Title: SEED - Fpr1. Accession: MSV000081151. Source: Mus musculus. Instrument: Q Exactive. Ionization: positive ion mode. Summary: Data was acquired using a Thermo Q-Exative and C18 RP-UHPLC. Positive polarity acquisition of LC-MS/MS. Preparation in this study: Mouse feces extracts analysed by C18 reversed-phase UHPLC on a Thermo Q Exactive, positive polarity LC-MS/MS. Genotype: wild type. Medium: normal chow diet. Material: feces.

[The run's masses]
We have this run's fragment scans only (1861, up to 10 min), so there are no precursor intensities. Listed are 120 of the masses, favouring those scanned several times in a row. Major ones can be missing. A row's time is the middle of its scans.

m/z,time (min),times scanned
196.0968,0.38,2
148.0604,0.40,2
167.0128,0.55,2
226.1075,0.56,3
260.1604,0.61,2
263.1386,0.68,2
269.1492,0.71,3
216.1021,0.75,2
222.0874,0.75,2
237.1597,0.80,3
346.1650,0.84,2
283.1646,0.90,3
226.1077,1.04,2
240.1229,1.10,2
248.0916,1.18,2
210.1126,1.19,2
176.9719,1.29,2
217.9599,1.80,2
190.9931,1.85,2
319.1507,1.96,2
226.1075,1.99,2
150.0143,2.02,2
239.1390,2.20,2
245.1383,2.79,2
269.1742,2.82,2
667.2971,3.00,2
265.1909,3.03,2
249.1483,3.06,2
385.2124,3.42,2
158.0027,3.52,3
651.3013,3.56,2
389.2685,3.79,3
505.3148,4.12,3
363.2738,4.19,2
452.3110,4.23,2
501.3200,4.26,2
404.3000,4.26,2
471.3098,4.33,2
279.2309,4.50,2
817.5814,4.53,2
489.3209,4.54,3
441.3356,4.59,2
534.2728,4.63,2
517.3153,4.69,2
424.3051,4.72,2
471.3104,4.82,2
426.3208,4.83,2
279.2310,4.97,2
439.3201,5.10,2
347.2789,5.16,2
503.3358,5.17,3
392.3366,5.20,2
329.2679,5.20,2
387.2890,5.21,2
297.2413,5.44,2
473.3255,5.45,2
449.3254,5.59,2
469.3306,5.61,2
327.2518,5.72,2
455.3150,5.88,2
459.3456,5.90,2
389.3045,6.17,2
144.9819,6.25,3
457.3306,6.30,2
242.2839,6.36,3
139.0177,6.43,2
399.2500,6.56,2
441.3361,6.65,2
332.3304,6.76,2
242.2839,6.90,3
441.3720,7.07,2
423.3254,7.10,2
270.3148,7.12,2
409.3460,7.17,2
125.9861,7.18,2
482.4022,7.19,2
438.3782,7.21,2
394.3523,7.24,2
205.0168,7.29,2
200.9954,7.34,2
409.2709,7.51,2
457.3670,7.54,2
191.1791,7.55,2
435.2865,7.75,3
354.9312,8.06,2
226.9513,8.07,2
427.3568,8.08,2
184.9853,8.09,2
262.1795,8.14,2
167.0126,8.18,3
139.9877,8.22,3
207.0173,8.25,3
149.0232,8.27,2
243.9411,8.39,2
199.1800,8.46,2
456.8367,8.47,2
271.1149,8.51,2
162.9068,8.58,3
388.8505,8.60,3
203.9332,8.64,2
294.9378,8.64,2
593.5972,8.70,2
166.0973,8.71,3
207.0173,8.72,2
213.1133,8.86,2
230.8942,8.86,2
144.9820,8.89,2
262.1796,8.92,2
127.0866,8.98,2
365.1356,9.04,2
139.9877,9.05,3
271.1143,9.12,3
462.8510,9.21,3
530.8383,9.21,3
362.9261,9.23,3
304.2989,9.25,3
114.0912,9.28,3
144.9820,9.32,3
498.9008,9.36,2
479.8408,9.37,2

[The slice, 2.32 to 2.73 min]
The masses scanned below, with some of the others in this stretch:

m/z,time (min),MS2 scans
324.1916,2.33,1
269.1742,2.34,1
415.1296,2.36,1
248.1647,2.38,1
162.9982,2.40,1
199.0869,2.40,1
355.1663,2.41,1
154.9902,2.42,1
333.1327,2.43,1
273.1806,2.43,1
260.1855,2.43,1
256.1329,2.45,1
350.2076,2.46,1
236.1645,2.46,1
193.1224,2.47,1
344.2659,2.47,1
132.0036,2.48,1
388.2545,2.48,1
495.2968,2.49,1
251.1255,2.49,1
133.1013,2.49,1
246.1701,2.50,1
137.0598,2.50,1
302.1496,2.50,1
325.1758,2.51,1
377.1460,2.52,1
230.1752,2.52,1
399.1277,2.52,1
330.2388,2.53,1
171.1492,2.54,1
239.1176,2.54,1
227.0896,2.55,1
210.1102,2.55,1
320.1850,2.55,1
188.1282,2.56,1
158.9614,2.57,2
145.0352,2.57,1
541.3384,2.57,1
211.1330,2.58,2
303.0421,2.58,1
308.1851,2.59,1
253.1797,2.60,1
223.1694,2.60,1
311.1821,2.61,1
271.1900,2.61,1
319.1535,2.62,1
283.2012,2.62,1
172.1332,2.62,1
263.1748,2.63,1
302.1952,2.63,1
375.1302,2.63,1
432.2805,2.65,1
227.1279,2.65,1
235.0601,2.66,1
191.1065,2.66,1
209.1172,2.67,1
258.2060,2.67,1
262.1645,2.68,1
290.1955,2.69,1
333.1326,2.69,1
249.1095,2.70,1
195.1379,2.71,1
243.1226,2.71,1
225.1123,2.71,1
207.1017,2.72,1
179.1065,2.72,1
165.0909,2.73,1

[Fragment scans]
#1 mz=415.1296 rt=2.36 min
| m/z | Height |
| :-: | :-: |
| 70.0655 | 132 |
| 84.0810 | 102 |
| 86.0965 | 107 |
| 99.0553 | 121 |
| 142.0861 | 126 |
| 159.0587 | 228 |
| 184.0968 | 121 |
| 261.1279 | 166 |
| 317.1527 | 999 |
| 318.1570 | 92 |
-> [M+H]+ of C14H27N2O8PS, probably CCC(=O)SCCNC(=O)CCNC(=O)C(O)C(C)(C)COP(=O)(O)O. Class: Carboxylic acids and derivatives.
Ranked candidates for C14H27N2O8PS [M+H]+: CCC(=O)SCCNC(=O)CCNC(=O)C(O)C(C)(C)COP(=O)(O)O: 75% | other: 25%
Assigned peaks: 70.0655 = C4H8N+ | 84.0810 = C5H10N+ | 86.0965 = C5H12N+ | 99.0553 = C4H7N2O+ | 142.0861 = C7H12NO2+ | 159.0587 = C6H11N2OS+ | 184.0968 = C9H14NO3+ | 261.1279 = C11H21N2O3S+ | 317.1527 = C14H25N2O4S+ (*CC(C)(C)C(O)C(=O)NCCC(=O)NCCSC(=O)CC)

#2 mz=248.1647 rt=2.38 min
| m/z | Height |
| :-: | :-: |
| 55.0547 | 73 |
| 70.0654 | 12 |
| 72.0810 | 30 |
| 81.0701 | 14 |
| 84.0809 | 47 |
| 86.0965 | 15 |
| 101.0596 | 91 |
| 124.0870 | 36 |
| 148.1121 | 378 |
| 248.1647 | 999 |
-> The ion is C15H22NO2+.
Assigned peaks: 55.0547 = C4H7+ | 72.0810 = C4H10N+ | 84.0809 = C5H10N+ | 86.0965 = C5H12N+ | 101.0596 = C5H9O2+ | 148.1121 = C10H14N+ | 248.1647 = C15H22NO2+ (precursor)

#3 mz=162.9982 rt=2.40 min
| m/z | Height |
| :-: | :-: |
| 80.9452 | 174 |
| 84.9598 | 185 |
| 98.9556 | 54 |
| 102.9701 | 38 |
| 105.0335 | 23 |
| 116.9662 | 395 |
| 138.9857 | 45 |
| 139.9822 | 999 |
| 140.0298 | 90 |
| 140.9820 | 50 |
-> Likely inorganic or metal-containing ion.

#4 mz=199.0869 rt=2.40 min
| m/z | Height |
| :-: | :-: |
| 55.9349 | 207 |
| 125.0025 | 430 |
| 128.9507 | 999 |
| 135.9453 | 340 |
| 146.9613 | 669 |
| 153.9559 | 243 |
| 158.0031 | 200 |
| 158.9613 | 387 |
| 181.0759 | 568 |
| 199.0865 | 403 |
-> Likely formula C12H10N2O ([M+H]+, ion C12H11N2O+). Much of the strong signal is not assigned to this ion.

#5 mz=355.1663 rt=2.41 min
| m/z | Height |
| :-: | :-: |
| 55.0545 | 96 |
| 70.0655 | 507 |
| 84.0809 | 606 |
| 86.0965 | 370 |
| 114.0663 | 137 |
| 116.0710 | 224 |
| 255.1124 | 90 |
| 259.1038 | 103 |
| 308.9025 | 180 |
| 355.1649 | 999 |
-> Fragments with one fitting formula: 116.0710 C5H10NO2+, 86.0965 C5H12N+, 84.0809 C5H10N+, 70.0655 C4H8N+, 55.0545 C4H7+. No formula scored well. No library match.

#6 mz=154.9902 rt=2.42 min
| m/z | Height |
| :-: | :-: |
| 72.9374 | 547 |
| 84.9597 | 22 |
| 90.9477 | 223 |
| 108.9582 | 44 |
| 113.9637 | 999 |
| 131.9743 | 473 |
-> Likely inorganic or metal-containing ion.

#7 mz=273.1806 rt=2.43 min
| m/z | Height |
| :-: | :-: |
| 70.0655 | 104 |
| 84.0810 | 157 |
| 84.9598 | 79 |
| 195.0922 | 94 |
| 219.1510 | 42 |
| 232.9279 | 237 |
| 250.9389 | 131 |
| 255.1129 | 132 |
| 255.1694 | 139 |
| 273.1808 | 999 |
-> Tentative composition C13H25N2O4+. This scan alone may not settle the call.

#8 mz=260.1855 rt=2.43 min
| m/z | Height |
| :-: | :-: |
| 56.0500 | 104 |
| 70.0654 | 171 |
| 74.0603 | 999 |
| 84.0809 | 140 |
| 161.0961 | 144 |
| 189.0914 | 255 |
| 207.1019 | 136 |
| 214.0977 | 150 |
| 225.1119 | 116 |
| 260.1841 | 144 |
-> The ion is C13H26NO4+.
Assigned peaks: 56.0500 = C3H6N+ | 70.0654 = C4H8N+ | 74.0603 = C3H8NO+ | 84.0809 = C5H10N+ | 161.0961 = C11H13O+ | 260.1841 = C13H26NO4+ (precursor)

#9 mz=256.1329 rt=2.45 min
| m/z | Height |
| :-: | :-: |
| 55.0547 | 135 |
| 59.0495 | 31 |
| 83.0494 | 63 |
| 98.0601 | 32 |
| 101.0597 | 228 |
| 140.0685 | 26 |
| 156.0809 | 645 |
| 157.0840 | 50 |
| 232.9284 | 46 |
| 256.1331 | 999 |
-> Likely formula C16H18NO2 ([M]+, ion C16H18NO2+). Class: Pyridines and derivatives.
Ranked candidates for C16H18NO2 [M]+: O=C(O)CCCC[n+]1ccc(-c2ccccc2)cc1 (in silico): 18% | O=C(O)CCCC[n+]1cccc(-c2ccccc2)c1 (in silico): 3% | other: 79%
Assigned peaks: 55.0547 = C4H7+ | 59.0495 = C3H7O+ | 83.0494 = C5H7O+ | 98.0601 = C5H8NO+ | 101.0597 = C5H9O2+ | 156.0809 = C11H10N+ | 256.1331 = C16H18NO2+ (precursor)

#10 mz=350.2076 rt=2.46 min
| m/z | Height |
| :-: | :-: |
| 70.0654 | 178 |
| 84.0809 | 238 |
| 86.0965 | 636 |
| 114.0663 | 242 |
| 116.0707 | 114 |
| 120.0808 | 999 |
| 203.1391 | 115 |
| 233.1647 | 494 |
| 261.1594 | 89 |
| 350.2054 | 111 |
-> Tentatively Phe-Ile-Ala, CCC(C)C(NC(=O)C(N)Cc1ccccc1)C(=O)NC(C)C(=O)O or a related isomer (C18H27N3O4, [M+H]+). Class: Polypeptides.
Ranked candidates for C18H27N3O4 [M+H]+: Phe-Ile-Ala, CCC(C)C(NC(=O)C(N)Cc1ccccc1)C(=O)NC(C)C(=O)O: 6% | Leu-Phe-Ala, CC(C)CC(N)C(=O)NC(Cc1ccccc1)C(=O)NC(C)C(=O)O: 6% | Ile-Phe-Ala, CCC(C)C(N)C(=O)NC(Cc1ccccc1)C(=O)NC(C)C(=O)O: 4% | Phe-Ala-Ile, CCC(C)C(NC(=O)C(C)NC(=O)C(N)Cc1ccccc1)C(=O)O: 3% | other: 81%
Assigned peaks: 70.0654 = C4H8N+ | 84.0809 = C5H10N+ | 86.0965 = C5H12N+ | 114.0663 = C4H8N3O+ | 116.0707 = C5H10NO2+ | 120.0808 = C8H10N+ | 203.1391 = C9H19N2O3+ | 233.1647 = C14H21N2O+ | 261.1594 = C15H21N2O2+ | 350.2054 = C18H28N3O4+ (precursor)

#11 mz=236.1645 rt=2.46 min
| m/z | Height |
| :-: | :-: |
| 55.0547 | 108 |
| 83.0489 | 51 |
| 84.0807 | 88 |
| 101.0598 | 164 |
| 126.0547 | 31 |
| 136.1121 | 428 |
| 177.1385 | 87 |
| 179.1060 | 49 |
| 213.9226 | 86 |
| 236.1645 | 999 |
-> The ion is C14H22NO2+.
Assigned peaks: 55.0547 = C4H7+ | 83.0489 = C5H7O+ | 84.0807 = C5H10N+ | 101.0598 = C5H9O2+ | 126.0547 = C6H8NO2+ | 136.1121 = C9H14N+ | 179.1060 = C11H15O2+ | 236.1645 = C14H22NO2+ (precursor)

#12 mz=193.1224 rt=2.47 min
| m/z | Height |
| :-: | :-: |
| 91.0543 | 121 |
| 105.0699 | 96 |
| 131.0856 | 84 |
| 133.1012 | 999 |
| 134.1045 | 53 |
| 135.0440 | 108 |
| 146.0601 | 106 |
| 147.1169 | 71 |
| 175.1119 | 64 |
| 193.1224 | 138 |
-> The ion is C12H17O2+.
Ranked candidates for C12H16O2 [M+H]+: CC(=O)OC1CC2CC1C1CC=CC21: 22% | C=C(C)C1C=CC2(C)OC(=O)CC2C1: 6% | other: 72%
Assigned peaks: 91.0543 = C7H7+ | 105.0699 = C8H9+ | 131.0856 = C10H11+ | 133.1012 = C10H13+ | 135.0440 = C8H7O2+ | 147.1169 = C11H15+ | 175.1119 = C12H15O+ | 193.1224 = C12H17O2+ (precursor)

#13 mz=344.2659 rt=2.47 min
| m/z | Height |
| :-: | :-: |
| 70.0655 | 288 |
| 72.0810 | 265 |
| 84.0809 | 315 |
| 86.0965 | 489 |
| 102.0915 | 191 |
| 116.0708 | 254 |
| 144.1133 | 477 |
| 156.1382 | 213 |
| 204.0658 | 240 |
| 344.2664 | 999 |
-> Fragments with one fitting formula: 116.0708 C5H10NO2+, 86.0965 C5H12N+, 84.0809 C5H10N+, 72.0810 C4H10N+, 70.0655 C4H8N+. No formula scored well. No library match.

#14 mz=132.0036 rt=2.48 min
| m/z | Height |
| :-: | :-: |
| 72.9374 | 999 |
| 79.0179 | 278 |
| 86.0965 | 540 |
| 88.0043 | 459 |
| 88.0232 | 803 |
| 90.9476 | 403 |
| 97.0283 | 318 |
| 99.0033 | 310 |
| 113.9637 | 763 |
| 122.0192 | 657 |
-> No formula scored well. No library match.

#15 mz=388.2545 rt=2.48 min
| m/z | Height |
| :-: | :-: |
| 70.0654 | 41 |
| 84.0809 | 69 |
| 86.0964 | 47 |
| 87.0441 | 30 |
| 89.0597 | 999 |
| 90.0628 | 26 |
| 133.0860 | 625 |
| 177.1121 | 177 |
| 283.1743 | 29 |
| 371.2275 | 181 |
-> [M+NH4]+ of C16H34O9, probably Octaethylene glycol, OCCOCCOCCOCCOCCOCCOCCOCCO. Class: Organooxygen compounds.
Ranked candidates for C16H34O9 [M+NH4]+: Octaethylene glycol, OCCOCCOCCOCCOCCOCCOCCOCCO: 90% | other: 10%
Assigned peaks: 89.0597 = C4H9O2+ (*CCOCCO) | 133.0860 = C6H13O3+ (*CCOCCOCCO) | 177.1121 = C8H17O4+ (*CCOCCOCCOCCO) | 371.2275 = C16H35O9+

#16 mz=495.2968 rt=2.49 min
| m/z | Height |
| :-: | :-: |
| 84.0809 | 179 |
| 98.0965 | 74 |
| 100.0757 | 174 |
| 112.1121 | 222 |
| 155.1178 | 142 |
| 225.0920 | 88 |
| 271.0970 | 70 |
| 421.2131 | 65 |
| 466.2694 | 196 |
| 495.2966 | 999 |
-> Likely formula C28H38N4O4 ([M+H]+, ion C28H39N4O4+). Class: Macrolactams.
Ranked candidates for C28H38N4O4 [M+H]+: O=C1CC2NCCCNCCCCN(CCCN1)C(=O)CCc1ccc(O)c(c1)Oc1ccc2cc1 (in silico): 17% | O=C1CC2NCCCNCCCCN(CCCN1)C(=O)C(Cc1ccc(O)cc1)c1cc2ccc1O (in silico): 3% | other: 80%
Assigned peaks: 84.0809 = C5H10N+ | 98.0965 = C6H12N+ | 100.0757 = C5H10NO+ | 112.1121 = C7H14N+ | 155.1178 = C8H15N2O+ | 225.0920 = C15H13O2+ | 421.2131 = C25H29N2O4+ | 466.2694 = C27H36N3O4+ | 495.2966 = C28H39N4O4+ (precursor)

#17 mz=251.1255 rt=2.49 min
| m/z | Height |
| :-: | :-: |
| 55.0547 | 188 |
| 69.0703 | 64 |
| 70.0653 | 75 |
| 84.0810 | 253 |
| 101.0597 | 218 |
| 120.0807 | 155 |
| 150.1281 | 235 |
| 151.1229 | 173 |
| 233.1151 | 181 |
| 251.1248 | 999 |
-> Mass differences fit H2O to 233.1151. Fragments with one fitting formula: 120.0807 C8H10N+, 84.0810 C5H10N+, 70.0653 C4H8N+, 69.0703 C5H9+, 55.0547 C4H7+. No formula scored well. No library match.

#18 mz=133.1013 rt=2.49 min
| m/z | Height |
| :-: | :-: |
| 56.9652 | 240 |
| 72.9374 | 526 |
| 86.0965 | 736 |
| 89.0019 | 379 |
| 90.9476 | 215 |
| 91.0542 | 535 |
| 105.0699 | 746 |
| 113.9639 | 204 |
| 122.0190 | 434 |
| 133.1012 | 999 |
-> Mass differences fit C2H4 to 105.0699, C3H6 to 91.0542. Fragments with one fitting formula: 105.0699 C8H9+, 91.0542 C7H7+. No formula scored well. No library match.

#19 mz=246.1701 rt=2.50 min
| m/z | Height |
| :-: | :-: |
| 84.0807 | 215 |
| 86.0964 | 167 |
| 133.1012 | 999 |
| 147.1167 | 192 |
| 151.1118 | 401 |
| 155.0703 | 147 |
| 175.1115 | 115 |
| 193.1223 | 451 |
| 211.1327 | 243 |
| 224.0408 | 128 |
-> The ion is C12H24NO4+.
Assigned peaks: 133.1012 = C10H13+ | 147.1167 = C11H15+ | 151.1118 = C10H15O+ | 175.1115 = C12H15O+ | 193.1223 = C12H17O2+ | 211.1327 = C12H19O3+

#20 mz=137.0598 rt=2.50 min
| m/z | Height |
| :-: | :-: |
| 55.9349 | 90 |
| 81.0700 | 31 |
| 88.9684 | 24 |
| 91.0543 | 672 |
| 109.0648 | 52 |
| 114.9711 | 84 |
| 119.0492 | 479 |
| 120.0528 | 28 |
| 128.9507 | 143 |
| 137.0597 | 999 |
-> [M+H]+ of C8H8O2; best candidate, uncertain: Phenylacetic acid, O=C(O)Cc1ccccc1.
Ranked candidates for C8H8O2 [M+H]+: Phenylacetic acid, O=C(O)Cc1ccccc1: 69% | 2'-Hydroxyacetophenone, CC(=O)c1ccccc1O: 5% | 3,4-Dihydroxystyrene, C=Cc1ccc(O)c(O)c1: 4% | other: 22%
Assigned peaks: 81.0700 = C6H9+ | 91.0543 = C7H7+ | 109.0648 = C7H9O+ | 119.0492 = C8H7O+ | 137.0597 = C8H9O2+ (precursor)

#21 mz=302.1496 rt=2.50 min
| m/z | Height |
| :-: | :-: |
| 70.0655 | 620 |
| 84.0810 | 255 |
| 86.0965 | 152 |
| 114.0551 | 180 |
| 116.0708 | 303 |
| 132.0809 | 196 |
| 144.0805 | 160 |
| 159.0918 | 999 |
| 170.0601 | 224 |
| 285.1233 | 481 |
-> [M+H]+ of C16H19N3O3; probably trp-pro, NC(Cc1c[nH]c2ccccc12)C(=O)N1CCCC1C(=O)O or a near isomer. Class: Carboxylic acids and derivatives.
Assigned peaks: 70.0655 = C4H8N+ | 84.0810 = C5H10N+ | 86.0965 = C5H12N+ | 114.0551 = C5H8NO2+ | 116.0708 = C5H10NO2+ | 132.0809 = C9H10N+ | 144.0805 = C10H10N+ | 159.0918 = C10H11N2+ | 170.0601 = C11H8NO+ | 285.1233 = C16H17N2O3+

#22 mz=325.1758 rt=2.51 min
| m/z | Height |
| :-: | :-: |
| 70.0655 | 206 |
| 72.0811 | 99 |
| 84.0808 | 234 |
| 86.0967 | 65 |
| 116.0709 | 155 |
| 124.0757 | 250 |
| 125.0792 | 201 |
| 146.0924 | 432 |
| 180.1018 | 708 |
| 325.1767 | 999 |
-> Tentative composition C16H25N2O5+. This scan alone may not settle the call.
Assigned peaks: 70.0655 = C4H8N+ | 72.0811 = C4H10N+ | 84.0808 = C5H10N+ | 86.0967 = C5H12N+ | 116.0709 = C5H10NO2+ | 124.0757 = C7H10NO+ | 180.1018 = C10H14NO2+ | 325.1767 = C16H25N2O5+ (precursor)

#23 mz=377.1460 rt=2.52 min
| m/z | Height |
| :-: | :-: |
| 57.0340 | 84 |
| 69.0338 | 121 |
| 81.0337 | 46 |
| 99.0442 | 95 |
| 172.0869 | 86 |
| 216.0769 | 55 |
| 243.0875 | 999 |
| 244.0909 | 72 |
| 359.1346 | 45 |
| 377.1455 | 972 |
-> Level 2: Riboflavin | C17H20N4O6 | [M+H]+ | Cc1cc2nc3c(O)nc(=O)nc-3n(CC(O)C(O)C(O)CO)c2cc1C. (Pteridines and derivatives).
Assigned peaks: 57.0340 = C3H5O+ | 69.0338 = C4H5O+ | 81.0337 = C5H5O+ | 99.0442 = C5H7O2+ | 172.0869 = C10H10N3+ | 216.0769 = C11H10N3O2+ | 359.1346 = C17H19N4O5+ | 377.1455 = C17H21N4O6+ (precursor)

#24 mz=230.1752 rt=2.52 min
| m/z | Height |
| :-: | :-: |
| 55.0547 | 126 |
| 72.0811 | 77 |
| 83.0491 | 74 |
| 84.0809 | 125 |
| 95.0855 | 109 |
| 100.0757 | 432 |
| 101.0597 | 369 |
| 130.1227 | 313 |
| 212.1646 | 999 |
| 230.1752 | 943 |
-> The ion is C12H24NO3+.
Assigned peaks: 55.0547 = C4H7+ | 72.0811 = C4H10N+ | 83.0491 = C5H7O+ | 84.0809 = C5H10N+ | 95.0855 = C7H11+ | 100.0757 = C5H10NO+ | 101.0597 = C5H9O2+ | 130.1227 = C7H16NO+ | 212.1646 = C12H22NO2+ | 230.1752 = C12H24NO3+ (precursor)

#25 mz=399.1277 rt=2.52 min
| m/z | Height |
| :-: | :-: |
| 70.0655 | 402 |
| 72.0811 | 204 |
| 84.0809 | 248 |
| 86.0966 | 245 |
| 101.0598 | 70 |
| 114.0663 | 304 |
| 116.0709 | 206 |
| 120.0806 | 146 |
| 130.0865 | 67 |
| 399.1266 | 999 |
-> Comes out with scan 23, and together they fit one molecule, C17H20N4O6, as [M+H]+ there and [M+Na]+ here. [M+Na]+ of C17H20N4O6; best candidate, uncertain: Riboflavin, Cc1cc2nc3c(=O)[nH]c(=O)nc-3n(CC(O)C(O)C(O)CO)c2cc1C. Class: Pteridines and derivatives. Another ion of the same compound would help confirm this.
Assigned peaks: 70.0655 = C4H8N+ | 72.0811 = C4H10N+ | 84.0809 = C5H10N+ | 86.0966 = C5H12N+ | 101.0598 = C5H9O2+ | 114.0663 = C4H8N3O+ | 116.0709 = C5H10NO2+ | 120.0806 = C8H10N+ | 130.0865 = C6H12NO2+ | 399.1266 = C17H20N4NaO6+ (precursor)

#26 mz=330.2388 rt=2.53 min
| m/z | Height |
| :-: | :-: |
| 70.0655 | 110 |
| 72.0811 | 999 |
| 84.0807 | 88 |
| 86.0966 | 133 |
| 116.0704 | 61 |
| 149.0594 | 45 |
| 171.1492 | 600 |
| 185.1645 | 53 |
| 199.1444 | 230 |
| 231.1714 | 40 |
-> Likely formula C16H31N3O4 ([M+H]+, ion C16H32N3O4+).
Ranked candidates for C16H31N3O4 [M+H]+: Val-Val-Leu, CC(C)CC(NC(=O)C(NC(=O)C(N)C(C)C)C(C)C)C(=O)O: 29% | Val-Val-Ile, CCC(C)C(NC(=O)C(NC(=O)C(N)C(C)C)C(C)C)C(=O)O: 18% | other: 53%
Assigned peaks: 70.0655 = C4H8N+ | 72.0811 = C4H10N+ | 84.0807 = C5H10N+ | 86.0966 = C5H12N+ | 116.0704 = C5H10NO2+ | 149.0594 = C9H9O2+ | 171.1492 = C9H19N2O+ | 185.1645 = C10H21N2O+ | 199.1444 = C10H19N2O2+

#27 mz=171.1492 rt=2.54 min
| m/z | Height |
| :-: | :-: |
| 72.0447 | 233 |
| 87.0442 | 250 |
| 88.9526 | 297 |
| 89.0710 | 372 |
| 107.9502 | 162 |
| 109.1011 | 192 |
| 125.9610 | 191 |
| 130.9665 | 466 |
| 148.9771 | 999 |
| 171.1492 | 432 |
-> Likely formula C9H18N2O ([M+H]+, ion C9H19N2O+). Much of the strong signal is not assigned to this ion.

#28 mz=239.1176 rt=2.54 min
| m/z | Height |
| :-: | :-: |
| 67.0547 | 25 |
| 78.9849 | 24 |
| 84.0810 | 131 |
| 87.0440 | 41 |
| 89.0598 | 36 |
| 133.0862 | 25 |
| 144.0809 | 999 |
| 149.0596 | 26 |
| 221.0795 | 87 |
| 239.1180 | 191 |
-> The ion is C15H15N2O+. Class: Indoles and derivatives.
Ranked candidates: 1-[2-(1H-indol-3-yl)ethyl]pyrrole-2-carbaldehyde, O=Cc1cccn1CCc1c[nH]c2ccccc12 as [M+H]+: 10% | 1-[2-(1H-indol-3-yl)ethyl]piperidine-2,6-dione, O=C1CCCC(=O)N1CCc1c[nH]c2ccccc12 as [M+H-H2O]+: 5% | C#CC=CC(=O)NCCc1c[nH]c2ccccc12 as [M+H]+ (in silico): 3% | other: 82%
Assigned peaks: 84.0810 = C5H10N+ | 144.0809 = C10H10N+ | 239.1180 = C15H15N2O+ (precursor)

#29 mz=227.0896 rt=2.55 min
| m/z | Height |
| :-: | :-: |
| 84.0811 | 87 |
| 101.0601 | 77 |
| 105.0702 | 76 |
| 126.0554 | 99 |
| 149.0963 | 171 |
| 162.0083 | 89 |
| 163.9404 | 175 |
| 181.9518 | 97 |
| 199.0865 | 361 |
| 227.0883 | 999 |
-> Fragments with one fitting formula: 101.0601 C5H9O2+, 84.0811 C5H10N+. No formula scored well. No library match.

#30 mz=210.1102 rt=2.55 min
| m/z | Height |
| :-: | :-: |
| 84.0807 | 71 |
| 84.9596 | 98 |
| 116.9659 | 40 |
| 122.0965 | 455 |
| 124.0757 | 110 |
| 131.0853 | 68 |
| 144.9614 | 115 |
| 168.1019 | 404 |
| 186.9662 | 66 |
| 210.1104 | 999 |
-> Fragments with one fitting formula: 84.0807 C5H10N+. No formula scored well. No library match.

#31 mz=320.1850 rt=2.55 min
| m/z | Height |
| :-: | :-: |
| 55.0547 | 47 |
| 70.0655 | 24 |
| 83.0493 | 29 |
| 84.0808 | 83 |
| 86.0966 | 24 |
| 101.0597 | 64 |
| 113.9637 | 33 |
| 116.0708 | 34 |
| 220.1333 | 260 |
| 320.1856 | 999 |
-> The ion is C18H26NO4+.
Assigned peaks: 55.0547 = C4H7+ | 70.0655 = C4H8N+ | 83.0493 = C5H7O+ | 84.0808 = C5H10N+ | 86.0966 = C5H12N+ | 101.0597 = C5H9O2+ | 116.0708 = C5H10NO2+ | 220.1333 = C13H18NO2+ | 320.1856 = C18H26NO4+ (precursor)

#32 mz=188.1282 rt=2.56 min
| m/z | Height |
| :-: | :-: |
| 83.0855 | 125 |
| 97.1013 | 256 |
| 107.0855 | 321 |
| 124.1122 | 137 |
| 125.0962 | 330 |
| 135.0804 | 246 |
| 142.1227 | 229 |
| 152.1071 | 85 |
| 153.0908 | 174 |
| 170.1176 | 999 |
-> [M+H]+ of C9H17NO3; best candidate, uncertain: 9-amino-9-oxononanoic acid, NC(=O)CCCCCCCC(=O)O. Class: Fatty Acyls.
Ranked candidates for C9H17NO3 [M+H]+: 9-amino-9-oxononanoic acid, NC(=O)CCCCCCCC(=O)O: 52% | 8-amino-7-oxononanoic acid, CC(N)C(=O)CCCCCC(=O)O: 7% | 8-amino-2-methyl-8-oxooctanoic acid, CC(CCCCCC(N)=O)C(=O)O: 5% | other: 36%
Assigned peaks: 83.0855 = C6H11+ | 97.1013 = C7H13+ | 107.0855 = C8H11+ | 124.1122 = C8H14N+ | 125.0962 = C8H13O+ | 135.0804 = C9H11O+ | 142.1227 = C8H16NO+ | 152.1071 = C9H14NO+ | 153.0908 = C9H13O2+ | 170.1176 = C9H16NO2+

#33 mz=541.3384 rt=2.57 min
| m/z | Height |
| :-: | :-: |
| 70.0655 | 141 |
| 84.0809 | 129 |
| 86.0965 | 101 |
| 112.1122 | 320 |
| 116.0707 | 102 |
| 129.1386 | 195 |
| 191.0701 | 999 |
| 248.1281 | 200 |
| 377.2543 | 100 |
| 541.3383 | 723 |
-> Likely formula C30H44N4O5 ([M+H]+, ion C30H45N4O5+).
Assigned peaks: 70.0655 = C4H8N+ | 84.0809 = C5H10N+ | 86.0965 = C5H12N+ | 112.1122 = C7H14N+ | 116.0707 = C5H10NO2+ | 129.1386 = C7H17N2+ | 191.0701 = C11H11O3+ | 248.1281 = C14H18NO3+ | 377.2543 = C20H33N4O3+ | 541.3383 = C30H45N4O5+ (precursor)

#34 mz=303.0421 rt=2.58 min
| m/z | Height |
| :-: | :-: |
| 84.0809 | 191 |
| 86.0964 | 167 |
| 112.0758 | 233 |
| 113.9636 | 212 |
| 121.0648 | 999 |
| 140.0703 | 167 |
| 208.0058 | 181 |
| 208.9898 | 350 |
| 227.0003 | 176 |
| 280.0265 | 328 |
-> Reads as iron adduct ion (FeC13H15N2O3+).

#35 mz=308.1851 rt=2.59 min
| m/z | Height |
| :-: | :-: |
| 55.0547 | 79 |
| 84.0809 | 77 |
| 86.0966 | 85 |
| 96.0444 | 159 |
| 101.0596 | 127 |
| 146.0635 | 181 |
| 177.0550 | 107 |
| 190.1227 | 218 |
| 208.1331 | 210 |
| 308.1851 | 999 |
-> Tentative composition C17H26NO4+. This scan alone may not settle the call.
Assigned peaks: 55.0547 = C4H7+ | 84.0809 = C5H10N+ | 86.0966 = C5H12N+ | 96.0444 = C5H6NO+ | 101.0596 = C5H9O2+ | 177.0550 = C10H9O3+ | 190.1227 = C12H16NO+ | 208.1331 = C12H18NO2+ | 308.1851 = C17H26NO4+ (precursor)

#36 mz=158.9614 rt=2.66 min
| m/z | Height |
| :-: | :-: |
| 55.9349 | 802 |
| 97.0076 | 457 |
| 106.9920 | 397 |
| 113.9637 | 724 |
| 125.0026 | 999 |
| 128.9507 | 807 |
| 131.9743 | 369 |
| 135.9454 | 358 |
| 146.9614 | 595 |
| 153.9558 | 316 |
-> Likely salt cluster ion.

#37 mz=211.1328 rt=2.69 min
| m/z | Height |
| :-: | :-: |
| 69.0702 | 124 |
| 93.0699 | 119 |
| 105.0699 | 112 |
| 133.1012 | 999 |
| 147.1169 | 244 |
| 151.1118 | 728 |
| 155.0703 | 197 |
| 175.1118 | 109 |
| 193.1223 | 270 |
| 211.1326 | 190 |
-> Level 2: Jasmonic acid | C12H18O3 | [M+H]+ | CCC=CCC1C(=O)CCC1CC(=O)O. Class: Lipids and lipid-like molecules / Fatty Acyls.
Assigned peaks: 69.0702 = C5H9+ (*CC=CCC) | 93.0699 = C7H9+ | 105.0699 = C8H9+ | 133.1012 = C10H13+ | 147.1169 = C11H15+ | 151.1118 = C10H15O+ (*C1CCC(=O)C1CC=CCC) | 155.0703 = C8H11O3+ (*CC1C(=O)CCC1CC(=O)O) | 175.1118 = C12H15O+ | 193.1223 = C12H17O2+ | 211.1326 = C12H19O3+ (precursor)

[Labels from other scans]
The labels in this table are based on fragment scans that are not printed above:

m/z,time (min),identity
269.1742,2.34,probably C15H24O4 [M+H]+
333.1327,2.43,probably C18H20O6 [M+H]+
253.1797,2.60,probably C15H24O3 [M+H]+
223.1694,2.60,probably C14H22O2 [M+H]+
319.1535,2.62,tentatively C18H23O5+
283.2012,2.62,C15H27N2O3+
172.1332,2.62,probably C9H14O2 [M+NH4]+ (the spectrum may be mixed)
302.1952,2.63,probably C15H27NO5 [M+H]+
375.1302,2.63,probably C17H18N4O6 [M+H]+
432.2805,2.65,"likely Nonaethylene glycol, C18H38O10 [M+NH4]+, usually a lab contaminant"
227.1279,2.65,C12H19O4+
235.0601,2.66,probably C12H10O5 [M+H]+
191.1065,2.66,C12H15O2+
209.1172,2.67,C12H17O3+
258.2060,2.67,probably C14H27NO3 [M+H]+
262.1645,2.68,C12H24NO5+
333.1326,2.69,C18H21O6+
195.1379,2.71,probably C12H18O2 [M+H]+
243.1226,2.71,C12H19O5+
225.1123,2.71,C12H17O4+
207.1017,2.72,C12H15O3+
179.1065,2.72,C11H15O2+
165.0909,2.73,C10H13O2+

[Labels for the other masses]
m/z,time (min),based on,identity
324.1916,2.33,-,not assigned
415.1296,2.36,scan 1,"likely CCC(=O)SCCNC(=O)CCNC(=O)C(O)C(C)(C)COP(=O)(O)O, C14H27N2O8PS [M+H]+"
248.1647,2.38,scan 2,C15H22NO2+
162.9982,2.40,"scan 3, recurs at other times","probably an inorganic or metal-containing ion (perhaps background, or a peak's tail)"
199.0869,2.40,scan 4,probably C12H10N2O [M+H]+ (the spectrum may be mixed)
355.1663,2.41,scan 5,not assigned
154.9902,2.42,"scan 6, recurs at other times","probably an inorganic or metal-containing ion (perhaps background, or a peak's tail)"
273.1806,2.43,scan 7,tentatively C13H25N2O4+
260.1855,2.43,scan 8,C13H26NO4+
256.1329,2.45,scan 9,probably C16H18NO2 [M]+
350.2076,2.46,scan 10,"tentatively Phe-Ile-Ala or an isomer, C18H27N3O4 [M+H]+"
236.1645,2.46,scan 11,C14H22NO2+
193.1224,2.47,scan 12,C12H17O2+
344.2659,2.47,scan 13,not assigned
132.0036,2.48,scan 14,not assigned
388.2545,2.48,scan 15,"likely Octaethylene glycol, C16H34O9 [M+NH4]+, usually a lab contaminant"
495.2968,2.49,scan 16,probably C28H38N4O4 [M+H]+
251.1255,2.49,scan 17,not assigned
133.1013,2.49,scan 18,not assigned
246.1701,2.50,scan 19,C12H24NO4+
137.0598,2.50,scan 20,"tentatively Phenylacetic acid, C8H8O2 [M+H]+"
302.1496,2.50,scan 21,"likely trp-pro or an isomer, C16H19N3O3 [M+H]+"
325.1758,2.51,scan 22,tentatively C16H25N2O5+
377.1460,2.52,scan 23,"putatively Riboflavin, C17H20N4O6 [M+H]+"
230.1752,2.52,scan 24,C12H24NO3+
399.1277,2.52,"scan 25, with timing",probably [M+Na]+ of the molecule that gives 377.1460 (putatively Riboflavin)
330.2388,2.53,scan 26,probably C16H31N3O4 [M+H]+
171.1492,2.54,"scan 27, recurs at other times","probably C9H18N2O [M+H]+ (the spectrum may be mixed) (perhaps background, or a peak's tail)"
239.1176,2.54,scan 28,C15H15N2O+
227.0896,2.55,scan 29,not assigned
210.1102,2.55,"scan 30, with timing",probably [M+Na]+ of the molecule that gives 188.1282 (tentatively 9-amino-9-oxononanoic acid)
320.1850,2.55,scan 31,C18H26NO4+
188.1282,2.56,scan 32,"tentatively 9-amino-9-oxononanoic acid, C9H17NO3 [M+H]+"
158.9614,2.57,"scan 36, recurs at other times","probably a salt cluster ion (perhaps background, or a peak's tail)"
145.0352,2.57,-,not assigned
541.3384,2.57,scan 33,probably C30H44N4O5 [M+H]+
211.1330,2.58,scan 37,"putatively Jasmonic acid, C12H18O3 [M+H]+"
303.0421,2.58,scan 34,probably an iron adduct ion
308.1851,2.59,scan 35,tentatively C17H26NO4+
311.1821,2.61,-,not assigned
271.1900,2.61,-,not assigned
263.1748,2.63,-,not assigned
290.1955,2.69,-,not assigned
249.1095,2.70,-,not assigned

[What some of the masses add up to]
- At 2.52 min, 2 masses probably come from one molecule, putatively Riboflavin (C17H20N4O6): 377.1460 [M+H]+ and 399.1277 [M+Na]+.
- At 2.56 min, 2 masses probably come from one molecule, tentatively 9-amino-9-oxononanoic acid (C9H17NO3): 188.1282 [M+H]+ and 210.1102 [M+Na]+.